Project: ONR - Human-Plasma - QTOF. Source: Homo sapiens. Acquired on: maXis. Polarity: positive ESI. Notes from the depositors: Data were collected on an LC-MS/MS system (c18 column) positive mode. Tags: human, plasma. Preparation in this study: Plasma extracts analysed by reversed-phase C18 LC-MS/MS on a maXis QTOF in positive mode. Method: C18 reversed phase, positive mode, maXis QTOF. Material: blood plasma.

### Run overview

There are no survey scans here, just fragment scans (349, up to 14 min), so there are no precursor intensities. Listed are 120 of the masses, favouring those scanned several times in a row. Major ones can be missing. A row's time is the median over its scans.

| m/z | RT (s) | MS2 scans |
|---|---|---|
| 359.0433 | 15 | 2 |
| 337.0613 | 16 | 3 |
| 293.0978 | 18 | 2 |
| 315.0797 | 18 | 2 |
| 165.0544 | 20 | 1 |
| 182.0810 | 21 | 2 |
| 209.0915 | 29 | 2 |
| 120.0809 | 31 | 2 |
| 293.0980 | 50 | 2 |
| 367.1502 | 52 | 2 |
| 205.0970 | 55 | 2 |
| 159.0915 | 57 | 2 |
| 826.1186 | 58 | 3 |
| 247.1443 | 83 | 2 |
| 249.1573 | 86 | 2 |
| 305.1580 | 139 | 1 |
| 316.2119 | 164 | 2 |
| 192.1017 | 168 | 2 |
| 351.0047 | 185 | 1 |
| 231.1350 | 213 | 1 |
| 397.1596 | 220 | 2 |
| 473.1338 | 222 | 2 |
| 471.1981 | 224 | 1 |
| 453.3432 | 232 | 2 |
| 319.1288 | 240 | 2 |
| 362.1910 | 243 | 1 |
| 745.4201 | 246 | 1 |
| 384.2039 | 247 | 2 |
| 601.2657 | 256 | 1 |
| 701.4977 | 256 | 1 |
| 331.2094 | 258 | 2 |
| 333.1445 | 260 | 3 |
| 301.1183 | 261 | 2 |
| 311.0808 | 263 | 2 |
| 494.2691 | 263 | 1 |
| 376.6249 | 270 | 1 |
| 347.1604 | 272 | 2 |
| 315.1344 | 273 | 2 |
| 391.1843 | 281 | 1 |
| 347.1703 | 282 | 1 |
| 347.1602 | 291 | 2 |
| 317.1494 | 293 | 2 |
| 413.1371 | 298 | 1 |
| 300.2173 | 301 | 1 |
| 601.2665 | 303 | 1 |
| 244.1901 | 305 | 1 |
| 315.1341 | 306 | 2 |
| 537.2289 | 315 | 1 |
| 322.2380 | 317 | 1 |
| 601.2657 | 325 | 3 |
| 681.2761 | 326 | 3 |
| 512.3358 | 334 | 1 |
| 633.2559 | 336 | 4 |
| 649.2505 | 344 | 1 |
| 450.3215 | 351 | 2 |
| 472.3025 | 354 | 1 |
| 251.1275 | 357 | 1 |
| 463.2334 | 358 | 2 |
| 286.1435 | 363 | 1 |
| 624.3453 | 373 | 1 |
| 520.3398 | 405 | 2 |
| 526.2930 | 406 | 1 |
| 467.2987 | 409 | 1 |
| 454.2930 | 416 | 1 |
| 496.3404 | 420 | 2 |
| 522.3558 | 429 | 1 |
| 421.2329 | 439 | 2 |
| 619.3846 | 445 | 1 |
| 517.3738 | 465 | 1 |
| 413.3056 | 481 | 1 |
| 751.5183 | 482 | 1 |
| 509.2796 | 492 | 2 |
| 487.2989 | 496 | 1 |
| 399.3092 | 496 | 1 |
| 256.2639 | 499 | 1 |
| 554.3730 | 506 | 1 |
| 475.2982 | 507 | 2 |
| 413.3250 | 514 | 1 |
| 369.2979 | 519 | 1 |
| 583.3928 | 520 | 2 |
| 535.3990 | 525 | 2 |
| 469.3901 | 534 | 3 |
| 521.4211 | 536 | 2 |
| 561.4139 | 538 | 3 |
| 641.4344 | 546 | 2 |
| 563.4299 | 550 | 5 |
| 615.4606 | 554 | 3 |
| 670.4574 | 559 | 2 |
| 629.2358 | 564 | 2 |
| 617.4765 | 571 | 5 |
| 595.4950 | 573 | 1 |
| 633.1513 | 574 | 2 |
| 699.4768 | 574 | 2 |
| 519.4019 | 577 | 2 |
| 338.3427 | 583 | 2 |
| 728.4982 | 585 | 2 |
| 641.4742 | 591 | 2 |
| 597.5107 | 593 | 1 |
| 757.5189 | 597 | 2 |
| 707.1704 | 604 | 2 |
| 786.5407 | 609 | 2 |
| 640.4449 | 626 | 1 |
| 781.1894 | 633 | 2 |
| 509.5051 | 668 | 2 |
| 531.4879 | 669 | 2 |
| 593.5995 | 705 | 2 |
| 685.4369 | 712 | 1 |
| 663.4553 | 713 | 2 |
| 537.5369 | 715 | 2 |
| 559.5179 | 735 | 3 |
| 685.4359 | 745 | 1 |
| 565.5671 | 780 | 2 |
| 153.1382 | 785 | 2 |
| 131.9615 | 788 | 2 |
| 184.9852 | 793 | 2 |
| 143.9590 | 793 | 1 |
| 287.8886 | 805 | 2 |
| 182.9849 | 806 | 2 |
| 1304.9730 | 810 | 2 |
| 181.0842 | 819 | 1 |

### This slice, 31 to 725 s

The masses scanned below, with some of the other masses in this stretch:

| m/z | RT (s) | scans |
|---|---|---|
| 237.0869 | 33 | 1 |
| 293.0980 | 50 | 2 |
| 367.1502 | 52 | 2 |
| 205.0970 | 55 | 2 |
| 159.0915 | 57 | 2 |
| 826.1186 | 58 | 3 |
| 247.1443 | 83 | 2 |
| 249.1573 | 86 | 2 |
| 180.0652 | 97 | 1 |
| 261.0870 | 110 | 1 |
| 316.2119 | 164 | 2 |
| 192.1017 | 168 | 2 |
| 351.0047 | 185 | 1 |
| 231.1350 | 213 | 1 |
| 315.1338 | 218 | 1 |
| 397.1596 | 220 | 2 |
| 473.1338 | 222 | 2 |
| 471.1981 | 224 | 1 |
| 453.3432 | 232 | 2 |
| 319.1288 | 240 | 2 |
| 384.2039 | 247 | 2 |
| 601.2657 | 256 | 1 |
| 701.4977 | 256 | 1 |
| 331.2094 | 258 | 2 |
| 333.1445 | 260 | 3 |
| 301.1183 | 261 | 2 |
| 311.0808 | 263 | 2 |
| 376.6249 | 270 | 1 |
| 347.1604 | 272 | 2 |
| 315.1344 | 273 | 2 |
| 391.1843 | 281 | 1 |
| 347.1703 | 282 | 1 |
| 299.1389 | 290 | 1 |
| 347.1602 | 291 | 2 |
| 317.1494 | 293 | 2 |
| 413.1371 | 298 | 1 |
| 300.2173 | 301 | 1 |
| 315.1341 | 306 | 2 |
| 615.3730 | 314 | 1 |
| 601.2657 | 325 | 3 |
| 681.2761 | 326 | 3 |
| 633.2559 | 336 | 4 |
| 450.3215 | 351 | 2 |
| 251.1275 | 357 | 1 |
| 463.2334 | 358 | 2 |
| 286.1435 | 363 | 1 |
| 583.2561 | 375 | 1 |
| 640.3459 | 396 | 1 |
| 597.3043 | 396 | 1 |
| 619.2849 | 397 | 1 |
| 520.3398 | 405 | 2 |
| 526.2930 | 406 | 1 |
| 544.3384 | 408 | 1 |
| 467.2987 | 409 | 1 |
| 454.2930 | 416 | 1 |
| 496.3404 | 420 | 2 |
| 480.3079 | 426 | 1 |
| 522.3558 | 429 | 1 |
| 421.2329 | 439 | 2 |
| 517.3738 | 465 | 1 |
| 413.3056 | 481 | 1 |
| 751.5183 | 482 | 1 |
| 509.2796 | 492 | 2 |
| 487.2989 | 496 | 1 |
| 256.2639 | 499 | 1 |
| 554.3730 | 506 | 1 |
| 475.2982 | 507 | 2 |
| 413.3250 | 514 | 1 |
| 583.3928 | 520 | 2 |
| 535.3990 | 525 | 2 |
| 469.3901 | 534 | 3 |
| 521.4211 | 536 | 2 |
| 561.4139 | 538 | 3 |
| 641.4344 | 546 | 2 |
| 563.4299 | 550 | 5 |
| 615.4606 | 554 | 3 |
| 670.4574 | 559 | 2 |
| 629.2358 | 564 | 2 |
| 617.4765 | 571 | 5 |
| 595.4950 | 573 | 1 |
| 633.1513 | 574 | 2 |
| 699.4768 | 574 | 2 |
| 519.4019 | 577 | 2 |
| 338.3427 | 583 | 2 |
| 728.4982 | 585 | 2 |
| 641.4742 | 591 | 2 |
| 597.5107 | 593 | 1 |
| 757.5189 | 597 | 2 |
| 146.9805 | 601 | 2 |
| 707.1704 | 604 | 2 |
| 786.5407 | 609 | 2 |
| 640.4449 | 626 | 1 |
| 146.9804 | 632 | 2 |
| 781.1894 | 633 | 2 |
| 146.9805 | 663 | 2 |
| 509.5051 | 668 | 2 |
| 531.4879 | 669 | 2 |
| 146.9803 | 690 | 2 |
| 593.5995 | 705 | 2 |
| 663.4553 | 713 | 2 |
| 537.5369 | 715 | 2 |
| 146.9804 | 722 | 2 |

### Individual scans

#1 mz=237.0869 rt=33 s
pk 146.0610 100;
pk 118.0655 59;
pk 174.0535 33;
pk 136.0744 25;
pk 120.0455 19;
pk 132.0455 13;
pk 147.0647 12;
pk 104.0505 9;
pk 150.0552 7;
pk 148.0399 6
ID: Likely formula C11H12N2O4 ([M+H]+, ion C11H13N2O4+). This scan alone may not settle the call.
Candidates for C11H12N2O4 [M+H]+, with the chance of each: 0.28 3-(3-hydroxy-2-oxo-2,3-dihydro-1H-indol-3-yl)-alanine, NC(CC1(O)C(=O)Nc2ccccc21)C(=O)O | 0.10 O=C(O)C1CC2c3ccccc3N(O)C2(O)N1 | 0.04 2-amino-3-(3,4-dihydroxyindol-3-yl)propanoic acid, NC(CC1(O)C=Nc2cccc(O)c21)C(=O)O | 0.58 other
Fragment ions: 150.0552 C8H8NO2+ | 148.0399 C8H6NO2+ | 146.0610 C9H8NO+ | 118.0655 C8H8N+ | 104.0505 C7H6N+

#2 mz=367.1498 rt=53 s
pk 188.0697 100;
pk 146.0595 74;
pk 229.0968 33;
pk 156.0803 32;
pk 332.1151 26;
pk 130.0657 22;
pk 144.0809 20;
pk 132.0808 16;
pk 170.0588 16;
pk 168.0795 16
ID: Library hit: 1-beta-D-Glucopyranosyl-L-tryptophan; C17H22N2O7; [M+H]+; NC(Cc1cn(C2OC(CO)C(O)C(O)C2O)c2ccccc12)C(=O)O.
Fragment ions: 229.0968 C13H13N2O2+ | 156.0803 C11H10N+ | 146.0595 C9H8NO+ | 144.0809 C10H10N+ | 132.0808 C9H10N+ | 130.0657 C9H8N+ indolylmethyl (quinolinium)

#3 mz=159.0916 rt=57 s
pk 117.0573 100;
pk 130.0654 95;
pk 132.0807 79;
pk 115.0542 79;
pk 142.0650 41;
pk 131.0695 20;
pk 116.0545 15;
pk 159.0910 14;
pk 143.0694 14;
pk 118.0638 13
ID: Likely formula C10H10N2 ([M+H]+, ion C10H11N2+).
Candidates for C10H10N2 [M+H]+, with the chance of each: 0.39 1,2,3,4-tetrahydropyrrolo[2,3-b]indole, c1ccc2c3c([nH]c2c1)NCC3 | 0.10 3-(aziridin-2-yl)-1H-indole, c1ccc2c(C3CN3)c[nH]c2c1 | 0.06 2-(1H-indol-3-yl)ethanimine, N=CCc1c[nH]c2ccccc12 | 0.45 other
Fragment ions: 159.0910 C10H11N2+ (precursor) | 142.0650 C10H8N+ | 132.0807 C9H10N+ | 130.0654 C9H8N+ | 117.0573 C8H7N+• | 115.0542 C9H7+

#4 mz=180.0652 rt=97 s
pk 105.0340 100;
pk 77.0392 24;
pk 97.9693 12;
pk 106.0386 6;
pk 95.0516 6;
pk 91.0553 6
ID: Ion formula C9H10NO3+; adduct and structure open. Likely class: Benzene and substituted derivatives.
Fragment ions: 105.0340 C7H5O+ | 91.0553 C7H7+ | 77.0392 C6H5+

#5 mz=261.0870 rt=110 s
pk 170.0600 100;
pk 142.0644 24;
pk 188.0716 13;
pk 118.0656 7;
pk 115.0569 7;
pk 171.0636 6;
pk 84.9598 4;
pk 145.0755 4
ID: Tentatively O=C(O)C1Cc2c([nH]c3ccccc23)C(C(=O)O)N1 (C13H12N2O4, [M+H]+).
Candidates for C13H12N2O4 [M+H]+, with the chance of each: 0.59 O=C(O)C1Cc2c([nH]c3ccccc23)C(C(=O)O)N1 | 0.41 other
Fragment ions: 188.0716 C11H10NO2+ | 170.0600 C11H8NO+ | 145.0755 C9H9N2+ | 142.0644 C10H8N+ | 118.0656 C8H8N+

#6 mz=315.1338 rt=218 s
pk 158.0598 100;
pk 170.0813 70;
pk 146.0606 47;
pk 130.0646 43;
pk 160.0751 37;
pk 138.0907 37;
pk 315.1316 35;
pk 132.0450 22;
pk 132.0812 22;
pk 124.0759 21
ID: Likely formula C17H18N2O4 ([M+H]+, ion C17H19N2O4+).
Fragment ions: 315.1316 C17H19N2O4+ (precursor) | 170.0813 C8H12NO3+ | 160.0751 C10H10NO+ | 158.0598 C10H8NO+ | 146.0606 C9H8NO+ | 138.0907 C8H12NO+ | 132.0812 C9H10N+ | 132.0450 C8H6NO+ | 130.0646 C9H8N+ | 124.0759 C7H10NO+

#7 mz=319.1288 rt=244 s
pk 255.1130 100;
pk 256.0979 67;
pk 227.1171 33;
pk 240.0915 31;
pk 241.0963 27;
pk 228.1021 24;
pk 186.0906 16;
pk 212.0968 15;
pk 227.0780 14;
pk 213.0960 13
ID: Likely formula C16H18N2O5 ([M+H]+, ion C16H19N2O5+).
Fragment ions: 256.0979 C15H14NO3+ | 255.1130 C15H15N2O2+ | 241.0963 C14H13N2O2+ | 228.1021 C14H14NO2+ | 227.1171 C14H15N2O+ | 227.0780 C10H13NO5+• | 186.0906 C12H12NO+

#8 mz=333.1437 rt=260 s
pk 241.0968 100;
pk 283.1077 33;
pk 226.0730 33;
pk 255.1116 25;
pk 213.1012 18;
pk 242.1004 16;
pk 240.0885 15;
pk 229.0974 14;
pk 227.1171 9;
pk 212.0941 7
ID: Likely formula C17H20N2O5 ([M+H]+, ion C17H21N2O5+).
Fragment ions: 283.1077 C16H15N2O3+ | 241.0968 C14H13N2O2+ | 240.0885 C14H12N2O2+• | 229.0974 C13H13N2O2+ | 227.1171 C14H15N2O+ | 226.0730 C13H10N2O2+•

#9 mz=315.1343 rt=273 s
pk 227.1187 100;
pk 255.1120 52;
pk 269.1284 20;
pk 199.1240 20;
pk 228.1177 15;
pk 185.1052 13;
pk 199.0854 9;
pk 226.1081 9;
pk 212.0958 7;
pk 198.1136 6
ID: Likely formula C17H18N2O4 ([M+H]+, ion C17H19N2O4+).
Fragment ions: 269.1284 C16H17N2O2+ | 255.1120 C15H15N2O2+ | 227.1187 C14H15N2O+ | 226.1081 C11H16NO4+ | 199.1240 C13H15N2+

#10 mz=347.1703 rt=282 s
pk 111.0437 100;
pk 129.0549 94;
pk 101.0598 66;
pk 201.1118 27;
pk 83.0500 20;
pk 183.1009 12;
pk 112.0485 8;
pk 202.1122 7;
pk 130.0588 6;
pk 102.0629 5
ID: Likely formula C16H26O8 ([M+H]+, ion C16H27O8+).
Candidates for C16H26O8 [M+H]+, with the chance of each: 0.46 6-[4-(5-carboxypentanoyloxy)butoxy]-6-oxohexanoic acid, O=C(O)CCCCC(=O)OCCCCOC(=O)CCCCC(=O)O | 0.15 6-[3-(5-carboxypentanoyloxy)butoxy]-6-oxohexanoic acid, CC(CCOC(=O)CCCCC(=O)O)OC(=O)CCCCC(=O)O | 0.05 CC(COC(=O)CCCCC(=O)O)COC(=O)CCCCC(=O)O | 0.34 other
Fragment ions: 201.1118 C10H17O4+ | 183.1009 C10H15O3+ | 129.0549 C6H9O3+ | 111.0437 C6H7O2+ | 101.0598 C5H9O2+ | 83.0500 C5H7O+

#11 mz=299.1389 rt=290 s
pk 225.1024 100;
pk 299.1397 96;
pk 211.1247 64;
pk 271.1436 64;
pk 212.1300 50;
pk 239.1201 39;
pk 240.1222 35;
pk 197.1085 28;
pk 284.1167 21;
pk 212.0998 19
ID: Ion formula probably C17H19N2O3+. This ion alone may not settle the call.
Fragment ions: 299.1397 C17H19N2O3+ (precursor) | 284.1167 C16H16N2O3+• | 271.1436 C16H19N2O2+ | 225.1024 C14H13N2O+ | 212.1300 C14H16N2+• | 197.1085 C13H13N2+

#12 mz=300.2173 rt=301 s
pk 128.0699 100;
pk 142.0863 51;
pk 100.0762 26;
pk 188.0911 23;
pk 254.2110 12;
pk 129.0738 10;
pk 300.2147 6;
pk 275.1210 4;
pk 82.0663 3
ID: Likely formula C16H29NO4 ([M+H]+, ion C16H30NO4+).
Candidates for C16H29NO4 [M+H]+, with the chance of each: 0.22 4-(2-ethylhexoxy)-4-oxo-2-pyrrolidin-1-ylbutanoic acid, CCCCC(CC)COC(=O)CC(C(=O)O)N1CCCC1 | 0.08 CCCCC(CC)COC(=O)CCN1CCCC1C(=O)O (in silico) | 0.70 other
Fragment ions: 300.2147 C16H30NO4+ (precursor) | 254.2110 C15H28NO2+ | 188.0911 C8H14NO4+ | 142.0863 C7H12NO2+ | 128.0699 C6H10NO2+ | 100.0762 C5H10NO+

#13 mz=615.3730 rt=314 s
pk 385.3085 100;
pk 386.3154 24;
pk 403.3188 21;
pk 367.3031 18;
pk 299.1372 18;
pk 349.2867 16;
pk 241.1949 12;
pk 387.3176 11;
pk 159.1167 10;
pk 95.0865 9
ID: Ion formula C32H55O11+; adduct and structure open. This scan alone may not settle the call.

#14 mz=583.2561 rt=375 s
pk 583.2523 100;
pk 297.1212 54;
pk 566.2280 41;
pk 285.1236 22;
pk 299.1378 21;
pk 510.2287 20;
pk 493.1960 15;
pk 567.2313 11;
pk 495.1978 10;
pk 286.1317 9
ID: Ion formula probably C33H35N4O6+.
Candidates for C33H34N4O6 [M+H]+, with the chance of each: 0.08 C=CC1=C(C)C(=O)NC1=Cc1[nH]c(Cc2[nH]c3c(c2CCC(=O)O)C(C)C2=C(C=C)C(=O)NC2=C3)c(CCC(=O)O)c1C | 0.04 COc1cn2c(c(Cc3c4n(cc(OC)c3=O)-c3c(ccnc3CC(C)C)C4O)c1=O)C(=O)c1ccnc(CC(C)C)c1-2 (in silico) | 0.88 other
Fragment ions: 583.2523 C33H35N4O6+ (precursor) | 566.2280 C33H32N3O6+ | 510.2287 C32H32NO5+ | 299.1378 C14H21NO6+• | 297.1212 C14H19NO6+• | 286.1317 C16H18N2O3+• | 285.1236 C16H17N2O3+

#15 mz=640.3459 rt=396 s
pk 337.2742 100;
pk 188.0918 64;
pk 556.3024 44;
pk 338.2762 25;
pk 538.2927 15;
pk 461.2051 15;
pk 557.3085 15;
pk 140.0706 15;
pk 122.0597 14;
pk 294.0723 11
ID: Likely formula C29H54NO12P ([M+H]+, ion C29H55NO12P+). Likely class: Glycerophospholipids.
Candidates for C29H54NO12P [M+H]+, with the chance of each: 0.44 CCCCCC=CCC=CCCCCCCCC(=O)OCC(O)COP(=O)(O)OCCNCC1(O)OCC(O)C(O)C1O | 0.27 CCCCCC=CCC=CCCCCCCCC(=O)OC(CO)COP(=O)(O)OCCNCC1(O)OCC(O)C(O)C1O | 0.06 Hexosyl LPE 18:2, CCCCCC=CCC=CCCCCCCCC(=O)OC(CO)COP(=O)(O)OCCNC1OC(CO)C(O)C(O)C1O | 0.23 other
Fragment ions: 556.3024 C28H47NO8P+ | 538.2927 C28H45NO7P+ | 337.2742 C21H37O3+ | 188.0918 C8H14NO4+ | 140.0706 C7H10NO2+ | 122.0597 C7H8NO+

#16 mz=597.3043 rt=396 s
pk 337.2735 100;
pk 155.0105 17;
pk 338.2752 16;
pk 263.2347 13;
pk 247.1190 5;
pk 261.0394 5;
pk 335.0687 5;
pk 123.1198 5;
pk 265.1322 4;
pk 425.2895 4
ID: A weak lead: LPI 18:2, C27H49O12P, [M+H]+.
Fragment ions: 425.2895 C24H41O6+ | 337.2735 C21H37O3+ | 261.0394 C13H9O6+ | 155.0105 C3H8O5P+

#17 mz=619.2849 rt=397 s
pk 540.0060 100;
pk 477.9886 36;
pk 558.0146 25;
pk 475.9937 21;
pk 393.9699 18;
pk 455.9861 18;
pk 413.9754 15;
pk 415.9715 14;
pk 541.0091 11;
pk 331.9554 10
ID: Elutes with scan 16, and together they fit one molecule, C27H49O12P, as [M+H]+ there and [M+Na]+ here. So this ion is probably C27H49NaO12P+.

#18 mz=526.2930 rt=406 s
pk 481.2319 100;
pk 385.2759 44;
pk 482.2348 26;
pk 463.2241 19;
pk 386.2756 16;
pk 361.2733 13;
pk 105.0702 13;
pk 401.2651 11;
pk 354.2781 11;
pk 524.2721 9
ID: Fragments are those of a lysophosphatidylethanolamine. Mass fits LPE 22:6, C27H44NO7P, as [M+H]+.
Fragment ions: 463.2241 C25H36O6P+ | 361.2733 C23H37O3+ | 105.0702 C8H9+

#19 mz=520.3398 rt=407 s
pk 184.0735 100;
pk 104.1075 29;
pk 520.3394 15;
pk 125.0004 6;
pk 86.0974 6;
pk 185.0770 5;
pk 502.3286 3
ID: [M+H]+ of LPC 18:2, C26H50NO7P (rule-based lipid annotation).
Fragment ions: 520.3394 C26H51NO7P+ (precursor) | 184.0735 C5H15NO4P+ | 125.0004 C2H6O4P+ | 104.1075 C5H14NO+ | 86.0974 C5H12N+

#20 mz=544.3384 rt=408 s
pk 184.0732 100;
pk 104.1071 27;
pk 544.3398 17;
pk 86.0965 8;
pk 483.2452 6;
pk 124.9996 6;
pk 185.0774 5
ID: [M+H]+ of LPC 20:4, C28H50NO7P (rule-based lipid annotation).
Fragment ions: 544.3398 C28H51NO7P+ (precursor) | 184.0732 C5H15NO4P+ | 124.9996 C2H6O4P+ | 104.1071 C5H14NO+ | 86.0965 C5H12N+

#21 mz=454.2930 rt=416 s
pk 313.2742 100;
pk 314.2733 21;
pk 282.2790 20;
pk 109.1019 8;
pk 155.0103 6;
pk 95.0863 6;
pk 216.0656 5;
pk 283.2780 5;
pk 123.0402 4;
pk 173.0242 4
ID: LPE 16:0, C21H44NO7P, [M+H]+; lysophosphatidylethanolamine by its class-specific fragments.
Fragment ions: 313.2742 C19H37O3+ | 282.2790 C18H36NO+ | 155.0103 C3H8O5P+ | 109.1019 C8H13+ | 95.0863 C7H11+

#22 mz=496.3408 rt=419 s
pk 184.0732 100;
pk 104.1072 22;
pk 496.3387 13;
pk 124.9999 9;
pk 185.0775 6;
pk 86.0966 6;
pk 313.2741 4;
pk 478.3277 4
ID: LPC 16:0, C24H50NO7P, [M+H]+; lysophosphatidylcholine by its class-specific fragments.
Fragment ions: 496.3387 C24H51NO7P+ (precursor) | 313.2741 C19H37O3+ | 184.0732 C5H15NO4P+ | 124.9999 C2H6O4P+ | 104.1072 C5H14NO+ | 86.0966 C5H12N+

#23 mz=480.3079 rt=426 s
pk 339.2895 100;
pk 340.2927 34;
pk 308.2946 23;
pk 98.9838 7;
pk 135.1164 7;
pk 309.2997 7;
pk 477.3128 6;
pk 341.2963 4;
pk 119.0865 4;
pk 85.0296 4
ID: Lipid: LPE 18:1 (C23H46NO7P, [M+H]+).
Fragment ions: 339.2895 C21H39O3+ | 308.2946 C20H38NO+ | 135.1164 C10H15+ | 119.0865 C9H11+ | 98.9838 H4O4P+

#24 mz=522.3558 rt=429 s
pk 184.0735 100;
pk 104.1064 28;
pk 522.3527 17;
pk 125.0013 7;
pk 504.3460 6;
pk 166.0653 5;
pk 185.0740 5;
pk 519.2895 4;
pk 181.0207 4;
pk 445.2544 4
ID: Fragments are those of a lysophosphatidylcholine. Mass fits LPC 18:1, C26H52NO7P, as [M+H]+.
Fragment ions: 522.3527 C26H53NO7P+ (precursor) | 504.3460 C26H51NO6P+ | 184.0735 C5H15NO4P+ | 166.0653 C12H8N+ | 104.1064 C5H14NO+

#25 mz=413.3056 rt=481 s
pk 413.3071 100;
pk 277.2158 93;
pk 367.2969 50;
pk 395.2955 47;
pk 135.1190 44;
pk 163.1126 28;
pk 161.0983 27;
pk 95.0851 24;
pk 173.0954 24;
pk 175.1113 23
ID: Likely formula C27H40O3 ([M+H]+, ion C27H41O3+).
Candidates for C27H40O3 [M+H]+, with the chance of each: 0.15 CC(CCCC(C)C1CCC2C3C=CC4=CC(=O)CCC4(C)C3CCC12C)C(=O)O (in silico) | 0.04 COC(=O)CCCCC(C)C1CCC2C3C=CC4=CC(=O)CCC4(C)C3CCC12C | 0.81 other
Fragment ions: 413.3071 C27H41O3+ (precursor) | 395.2955 C27H39O2+ | 277.2158 C18H29O2+ | 175.1113 C12H15O+ | 173.0954 C12H13O+ | 163.1126 C11H15O+ | 95.0851 C7H11+

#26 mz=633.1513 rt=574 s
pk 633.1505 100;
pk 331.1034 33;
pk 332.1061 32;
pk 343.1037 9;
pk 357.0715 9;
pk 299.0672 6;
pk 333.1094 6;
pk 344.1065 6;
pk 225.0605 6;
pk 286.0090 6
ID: Likely siloxane background ion. This scan alone may not settle the call.

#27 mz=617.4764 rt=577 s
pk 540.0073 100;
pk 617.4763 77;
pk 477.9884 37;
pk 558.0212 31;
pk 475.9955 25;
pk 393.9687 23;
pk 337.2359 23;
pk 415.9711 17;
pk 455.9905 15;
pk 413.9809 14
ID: Ion formula probably C36H66NaO6+. This scan alone may not settle the call. Much of the strong signal is not assigned to this ion.

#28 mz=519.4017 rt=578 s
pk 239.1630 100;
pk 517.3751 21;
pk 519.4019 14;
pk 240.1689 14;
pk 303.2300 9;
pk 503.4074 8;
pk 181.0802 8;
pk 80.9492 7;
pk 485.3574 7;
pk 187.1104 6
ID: Ion formula probably C32H55O5+. This scan alone may not settle the call.

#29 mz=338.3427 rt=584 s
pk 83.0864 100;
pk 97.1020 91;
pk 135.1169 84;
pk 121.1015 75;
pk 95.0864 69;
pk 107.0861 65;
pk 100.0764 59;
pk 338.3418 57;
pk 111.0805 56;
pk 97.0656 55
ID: Likely formula C22H43NO ([M+H]+, ion C22H44NO+).
Fragment ions: 338.3418 C22H44NO+ (precursor) | 135.1169 C10H15+ | 121.1015 C9H13+ | 111.0805 C7H11O+ | 107.0861 C8H11+ | 100.0764 C5H10NO+ | 97.1020 C7H13+ | 97.0656 C6H9O+ | 95.0864 C7H11+ | 83.0864 C6H11+

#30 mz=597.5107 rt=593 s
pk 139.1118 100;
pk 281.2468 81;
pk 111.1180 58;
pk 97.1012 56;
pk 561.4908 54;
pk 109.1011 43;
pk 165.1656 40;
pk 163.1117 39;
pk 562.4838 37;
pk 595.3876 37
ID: Ion formula probably C36H69O6+. This scan alone may not settle the call.

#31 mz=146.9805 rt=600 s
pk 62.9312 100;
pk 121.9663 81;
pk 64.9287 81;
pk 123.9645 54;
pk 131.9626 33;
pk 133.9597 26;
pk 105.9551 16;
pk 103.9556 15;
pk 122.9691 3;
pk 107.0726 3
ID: Likely inorganic or metal-containing ion.

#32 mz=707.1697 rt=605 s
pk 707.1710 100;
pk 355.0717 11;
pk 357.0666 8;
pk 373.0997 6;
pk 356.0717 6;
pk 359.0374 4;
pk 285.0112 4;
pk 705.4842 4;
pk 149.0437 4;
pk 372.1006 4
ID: Likely siloxane background ion. This scan alone may not settle the call.

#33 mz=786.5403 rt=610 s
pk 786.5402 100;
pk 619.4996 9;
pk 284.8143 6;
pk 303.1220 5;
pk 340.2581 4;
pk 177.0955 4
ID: Ion formula probably C46H77NO7P+. This scan alone may not settle the call.

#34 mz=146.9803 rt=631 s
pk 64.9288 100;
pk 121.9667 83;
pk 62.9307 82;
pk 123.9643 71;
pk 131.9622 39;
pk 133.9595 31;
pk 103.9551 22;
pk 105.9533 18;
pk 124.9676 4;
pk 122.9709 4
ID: Likely inorganic or metal-containing ion.

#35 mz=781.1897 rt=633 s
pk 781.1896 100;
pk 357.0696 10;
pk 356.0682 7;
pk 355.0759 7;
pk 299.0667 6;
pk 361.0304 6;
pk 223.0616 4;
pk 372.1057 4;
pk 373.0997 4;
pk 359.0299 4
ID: Likely siloxane background ion.

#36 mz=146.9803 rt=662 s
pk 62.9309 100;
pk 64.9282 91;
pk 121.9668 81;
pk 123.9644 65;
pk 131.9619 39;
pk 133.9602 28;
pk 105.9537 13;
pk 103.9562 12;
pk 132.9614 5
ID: Likely inorganic or metal-containing ion.

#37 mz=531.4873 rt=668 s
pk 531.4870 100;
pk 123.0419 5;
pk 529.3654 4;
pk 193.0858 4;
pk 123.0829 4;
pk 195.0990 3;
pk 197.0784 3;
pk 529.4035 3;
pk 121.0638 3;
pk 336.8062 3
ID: Ion formula C32H64N2NaO2+; adduct and structure open. This ion alone may not settle the call.

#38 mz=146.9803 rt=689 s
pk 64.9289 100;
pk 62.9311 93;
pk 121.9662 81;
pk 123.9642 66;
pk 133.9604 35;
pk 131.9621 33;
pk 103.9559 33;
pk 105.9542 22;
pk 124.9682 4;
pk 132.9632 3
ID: Likely inorganic or metal-containing ion.

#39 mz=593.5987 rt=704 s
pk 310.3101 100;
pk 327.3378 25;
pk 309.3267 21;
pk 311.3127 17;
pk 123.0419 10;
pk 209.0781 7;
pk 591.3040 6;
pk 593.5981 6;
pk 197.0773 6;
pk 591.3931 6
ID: [M+H]+ of C38H76N2O2; a weak lead is CCCCCCCCCCCCCCCCCC(=O)NCCNC(=O)CCCCCCCCCCCCCCCCC or something close to it. This scan alone may not settle the call.
Fragment ions: 593.5981 C38H77N2O2+ (precursor) | 327.3378 C20H43N2O+ | 310.3101 C20H40NO+ | 309.3267 C20H41N2+

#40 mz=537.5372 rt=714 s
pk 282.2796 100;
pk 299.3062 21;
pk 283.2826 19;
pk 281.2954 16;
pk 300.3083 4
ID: [M+H]+ of C34H68N2O2; a weak lead is N-[2-(hexadecanoylamino)ethyl]hexadecanamide, CCCCCCCCCCCCCCCC(=O)NCCNC(=O)CCCCCCCCCCCCCCC or something close to it.
Fragment ions: 299.3062 C18H39N2O+ | 282.2796 C18H36NO+ | 281.2954 C18H37N2+

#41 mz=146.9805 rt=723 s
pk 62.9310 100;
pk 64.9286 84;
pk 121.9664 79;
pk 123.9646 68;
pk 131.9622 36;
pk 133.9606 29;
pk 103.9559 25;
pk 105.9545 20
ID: Likely inorganic or metal-containing ion.

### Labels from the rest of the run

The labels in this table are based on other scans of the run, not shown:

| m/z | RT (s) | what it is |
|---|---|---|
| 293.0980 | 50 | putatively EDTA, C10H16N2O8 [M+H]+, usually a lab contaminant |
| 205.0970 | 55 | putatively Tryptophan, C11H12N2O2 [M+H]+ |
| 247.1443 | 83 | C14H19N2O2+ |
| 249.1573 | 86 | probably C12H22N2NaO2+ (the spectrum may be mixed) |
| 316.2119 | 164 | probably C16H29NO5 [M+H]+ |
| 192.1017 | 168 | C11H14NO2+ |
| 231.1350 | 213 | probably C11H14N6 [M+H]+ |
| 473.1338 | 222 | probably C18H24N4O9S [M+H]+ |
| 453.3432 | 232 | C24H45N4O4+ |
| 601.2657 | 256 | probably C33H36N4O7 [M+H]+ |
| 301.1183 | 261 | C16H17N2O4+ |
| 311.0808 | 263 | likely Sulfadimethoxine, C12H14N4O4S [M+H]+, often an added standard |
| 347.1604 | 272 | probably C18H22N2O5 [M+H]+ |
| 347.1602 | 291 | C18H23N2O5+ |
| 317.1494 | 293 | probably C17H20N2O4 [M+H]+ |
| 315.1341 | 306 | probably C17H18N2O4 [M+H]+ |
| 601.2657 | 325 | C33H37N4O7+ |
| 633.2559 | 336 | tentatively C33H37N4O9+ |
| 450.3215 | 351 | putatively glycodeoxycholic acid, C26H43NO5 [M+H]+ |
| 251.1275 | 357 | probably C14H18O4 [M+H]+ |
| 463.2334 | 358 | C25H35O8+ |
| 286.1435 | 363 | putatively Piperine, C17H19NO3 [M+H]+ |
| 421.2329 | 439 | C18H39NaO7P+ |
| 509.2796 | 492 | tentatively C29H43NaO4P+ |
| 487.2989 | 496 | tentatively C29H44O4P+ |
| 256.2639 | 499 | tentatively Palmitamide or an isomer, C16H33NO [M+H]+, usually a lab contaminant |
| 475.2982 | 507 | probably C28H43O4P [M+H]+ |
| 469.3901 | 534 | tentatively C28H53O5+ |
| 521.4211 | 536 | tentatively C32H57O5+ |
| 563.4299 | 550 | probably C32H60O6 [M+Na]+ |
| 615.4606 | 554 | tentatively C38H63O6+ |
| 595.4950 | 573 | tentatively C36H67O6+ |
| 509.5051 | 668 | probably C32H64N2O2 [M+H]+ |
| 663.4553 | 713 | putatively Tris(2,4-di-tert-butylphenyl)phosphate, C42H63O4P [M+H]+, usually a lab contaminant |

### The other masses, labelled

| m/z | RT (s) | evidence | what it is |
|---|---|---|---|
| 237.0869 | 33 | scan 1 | probably C11H12N2O4 [M+H]+ |
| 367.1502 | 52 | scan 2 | putatively 1-beta-D-Glucopyranosyl-L-tryptophan, C17H22N2O7 [M+H]+ |
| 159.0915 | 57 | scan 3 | probably C10H10N2 [M+H]+ |
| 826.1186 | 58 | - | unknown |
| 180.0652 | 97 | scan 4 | C9H10NO3+ |
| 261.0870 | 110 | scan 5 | tentatively O=C(O)C1Cc2c([nH]c3ccccc23)C(C(=O)O)N1, C13H12N2O4 [M+H]+ |
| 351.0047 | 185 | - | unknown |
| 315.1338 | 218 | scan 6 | probably C17H18N2O4 [M+H]+ |
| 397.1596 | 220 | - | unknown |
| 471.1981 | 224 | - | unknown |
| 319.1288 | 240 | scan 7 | probably C16H18N2O5 [M+H]+ |
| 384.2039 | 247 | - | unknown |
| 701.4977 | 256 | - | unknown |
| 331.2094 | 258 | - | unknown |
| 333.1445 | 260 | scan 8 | probably C17H20N2O5 [M+H]+ |
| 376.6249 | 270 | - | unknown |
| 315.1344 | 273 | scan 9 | probably C17H18N2O4 [M+H]+ |
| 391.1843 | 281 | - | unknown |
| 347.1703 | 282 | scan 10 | probably C16H26O8 [M+H]+ |
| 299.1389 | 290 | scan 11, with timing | probably [M+H-H2O]+ of the molecule that gives 317.1494 (C17H20N2O4) |
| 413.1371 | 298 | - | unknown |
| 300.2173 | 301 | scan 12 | probably C16H29NO4 [M+H]+ |
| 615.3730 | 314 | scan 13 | probably C32H55O11+ |
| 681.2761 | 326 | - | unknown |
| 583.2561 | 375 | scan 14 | tentatively C33H35N4O6+ |
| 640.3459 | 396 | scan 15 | probably C29H54NO12P [M+H]+ |
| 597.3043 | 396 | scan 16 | tentatively LPI 18:2, C27H49O12P [M+H]+ |
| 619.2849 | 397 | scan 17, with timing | probably [M+Na]+ of the molecule that gives 597.3043 (tentatively LPI 18:2) |
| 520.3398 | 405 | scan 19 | LPC 18:2, C26H50NO7P [M+H]+ |
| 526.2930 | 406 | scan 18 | LPE 22:6, C27H44NO7P [M+H]+ |
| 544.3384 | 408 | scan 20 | LPC 20:4, C28H50NO7P [M+H]+ |
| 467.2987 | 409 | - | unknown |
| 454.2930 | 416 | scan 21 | LPE 16:0, C21H44NO7P [M+H]+ |
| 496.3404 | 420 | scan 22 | LPC 16:0, C24H50NO7P [M+H]+ |
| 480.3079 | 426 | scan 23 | LPE 18:1, C23H46NO7P [M+H]+ |
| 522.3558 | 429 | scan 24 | LPC 18:1, C26H52NO7P [M+H]+ |
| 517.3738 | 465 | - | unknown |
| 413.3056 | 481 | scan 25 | probably C27H40O3 [M+H]+ |
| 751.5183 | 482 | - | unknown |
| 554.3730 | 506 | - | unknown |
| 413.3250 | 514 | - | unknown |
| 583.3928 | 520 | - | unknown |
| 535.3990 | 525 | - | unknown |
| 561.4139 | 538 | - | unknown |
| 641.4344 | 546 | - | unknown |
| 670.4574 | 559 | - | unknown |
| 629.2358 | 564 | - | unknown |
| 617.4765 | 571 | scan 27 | tentatively C36H66NaO6+ (the spectrum may be mixed) |
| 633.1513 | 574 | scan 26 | probably a siloxane background ion |
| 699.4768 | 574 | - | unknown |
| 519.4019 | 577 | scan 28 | tentatively C32H55O5+ |
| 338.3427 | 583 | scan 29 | probably C22H43NO [M+H]+ |
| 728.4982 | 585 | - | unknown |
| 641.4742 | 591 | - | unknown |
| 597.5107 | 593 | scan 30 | tentatively C36H69O6+ |
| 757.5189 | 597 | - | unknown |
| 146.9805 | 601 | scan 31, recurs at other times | probably an inorganic or metal-containing ion (perhaps background, or a peak's tail) |
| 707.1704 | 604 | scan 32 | probably a siloxane background ion |
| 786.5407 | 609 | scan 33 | tentatively C46H77NO7P+ |
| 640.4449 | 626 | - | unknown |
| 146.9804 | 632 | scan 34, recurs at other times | probably an inorganic or metal-containing ion (perhaps background, or a peak's tail) |
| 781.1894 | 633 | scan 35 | probably a siloxane background ion |
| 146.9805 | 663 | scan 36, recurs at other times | probably an inorganic or metal-containing ion (perhaps background, or a peak's tail) |
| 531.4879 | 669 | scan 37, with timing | probably [M+Na]+ of the molecule that gives 509.5051 (C32H64N2O2) |
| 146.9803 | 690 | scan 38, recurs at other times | probably an inorganic or metal-containing ion (perhaps background, or a peak's tail) |
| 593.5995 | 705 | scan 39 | tentatively CCCCCCCCCCCCCCCCCC(=O)NCCNC(=O)CCCCCCCCCCCCCCCCC or an isomer, C38H76N2O2 [M+H]+, usually a lab contaminant |
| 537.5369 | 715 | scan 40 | tentatively N-[2-(hexadecanoylamino)ethyl]hexadecanamide or an isomer, C34H68N2O2 [M+H]+, usually a lab contaminant |
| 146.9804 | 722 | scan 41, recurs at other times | probably an inorganic or metal-containing ion (perhaps background, or a peak's tail) |

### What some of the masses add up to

- At 293 s, 2 masses probably come from one molecule, C17H20N2O4: 317.1494 [M+H]+ and 299.1389 [M+H-H2O]+.
- At 396 s, 2 masses probably come from one molecule, tentatively LPI 18:2 (C27H49O12P): 597.3043 [M+H]+ and 619.2849 [M+Na]+.
- At 668 s, 2 masses probably come from one molecule, C32H64N2O2: 509.5051 [M+H]+ and 531.4879 [M+Na]+.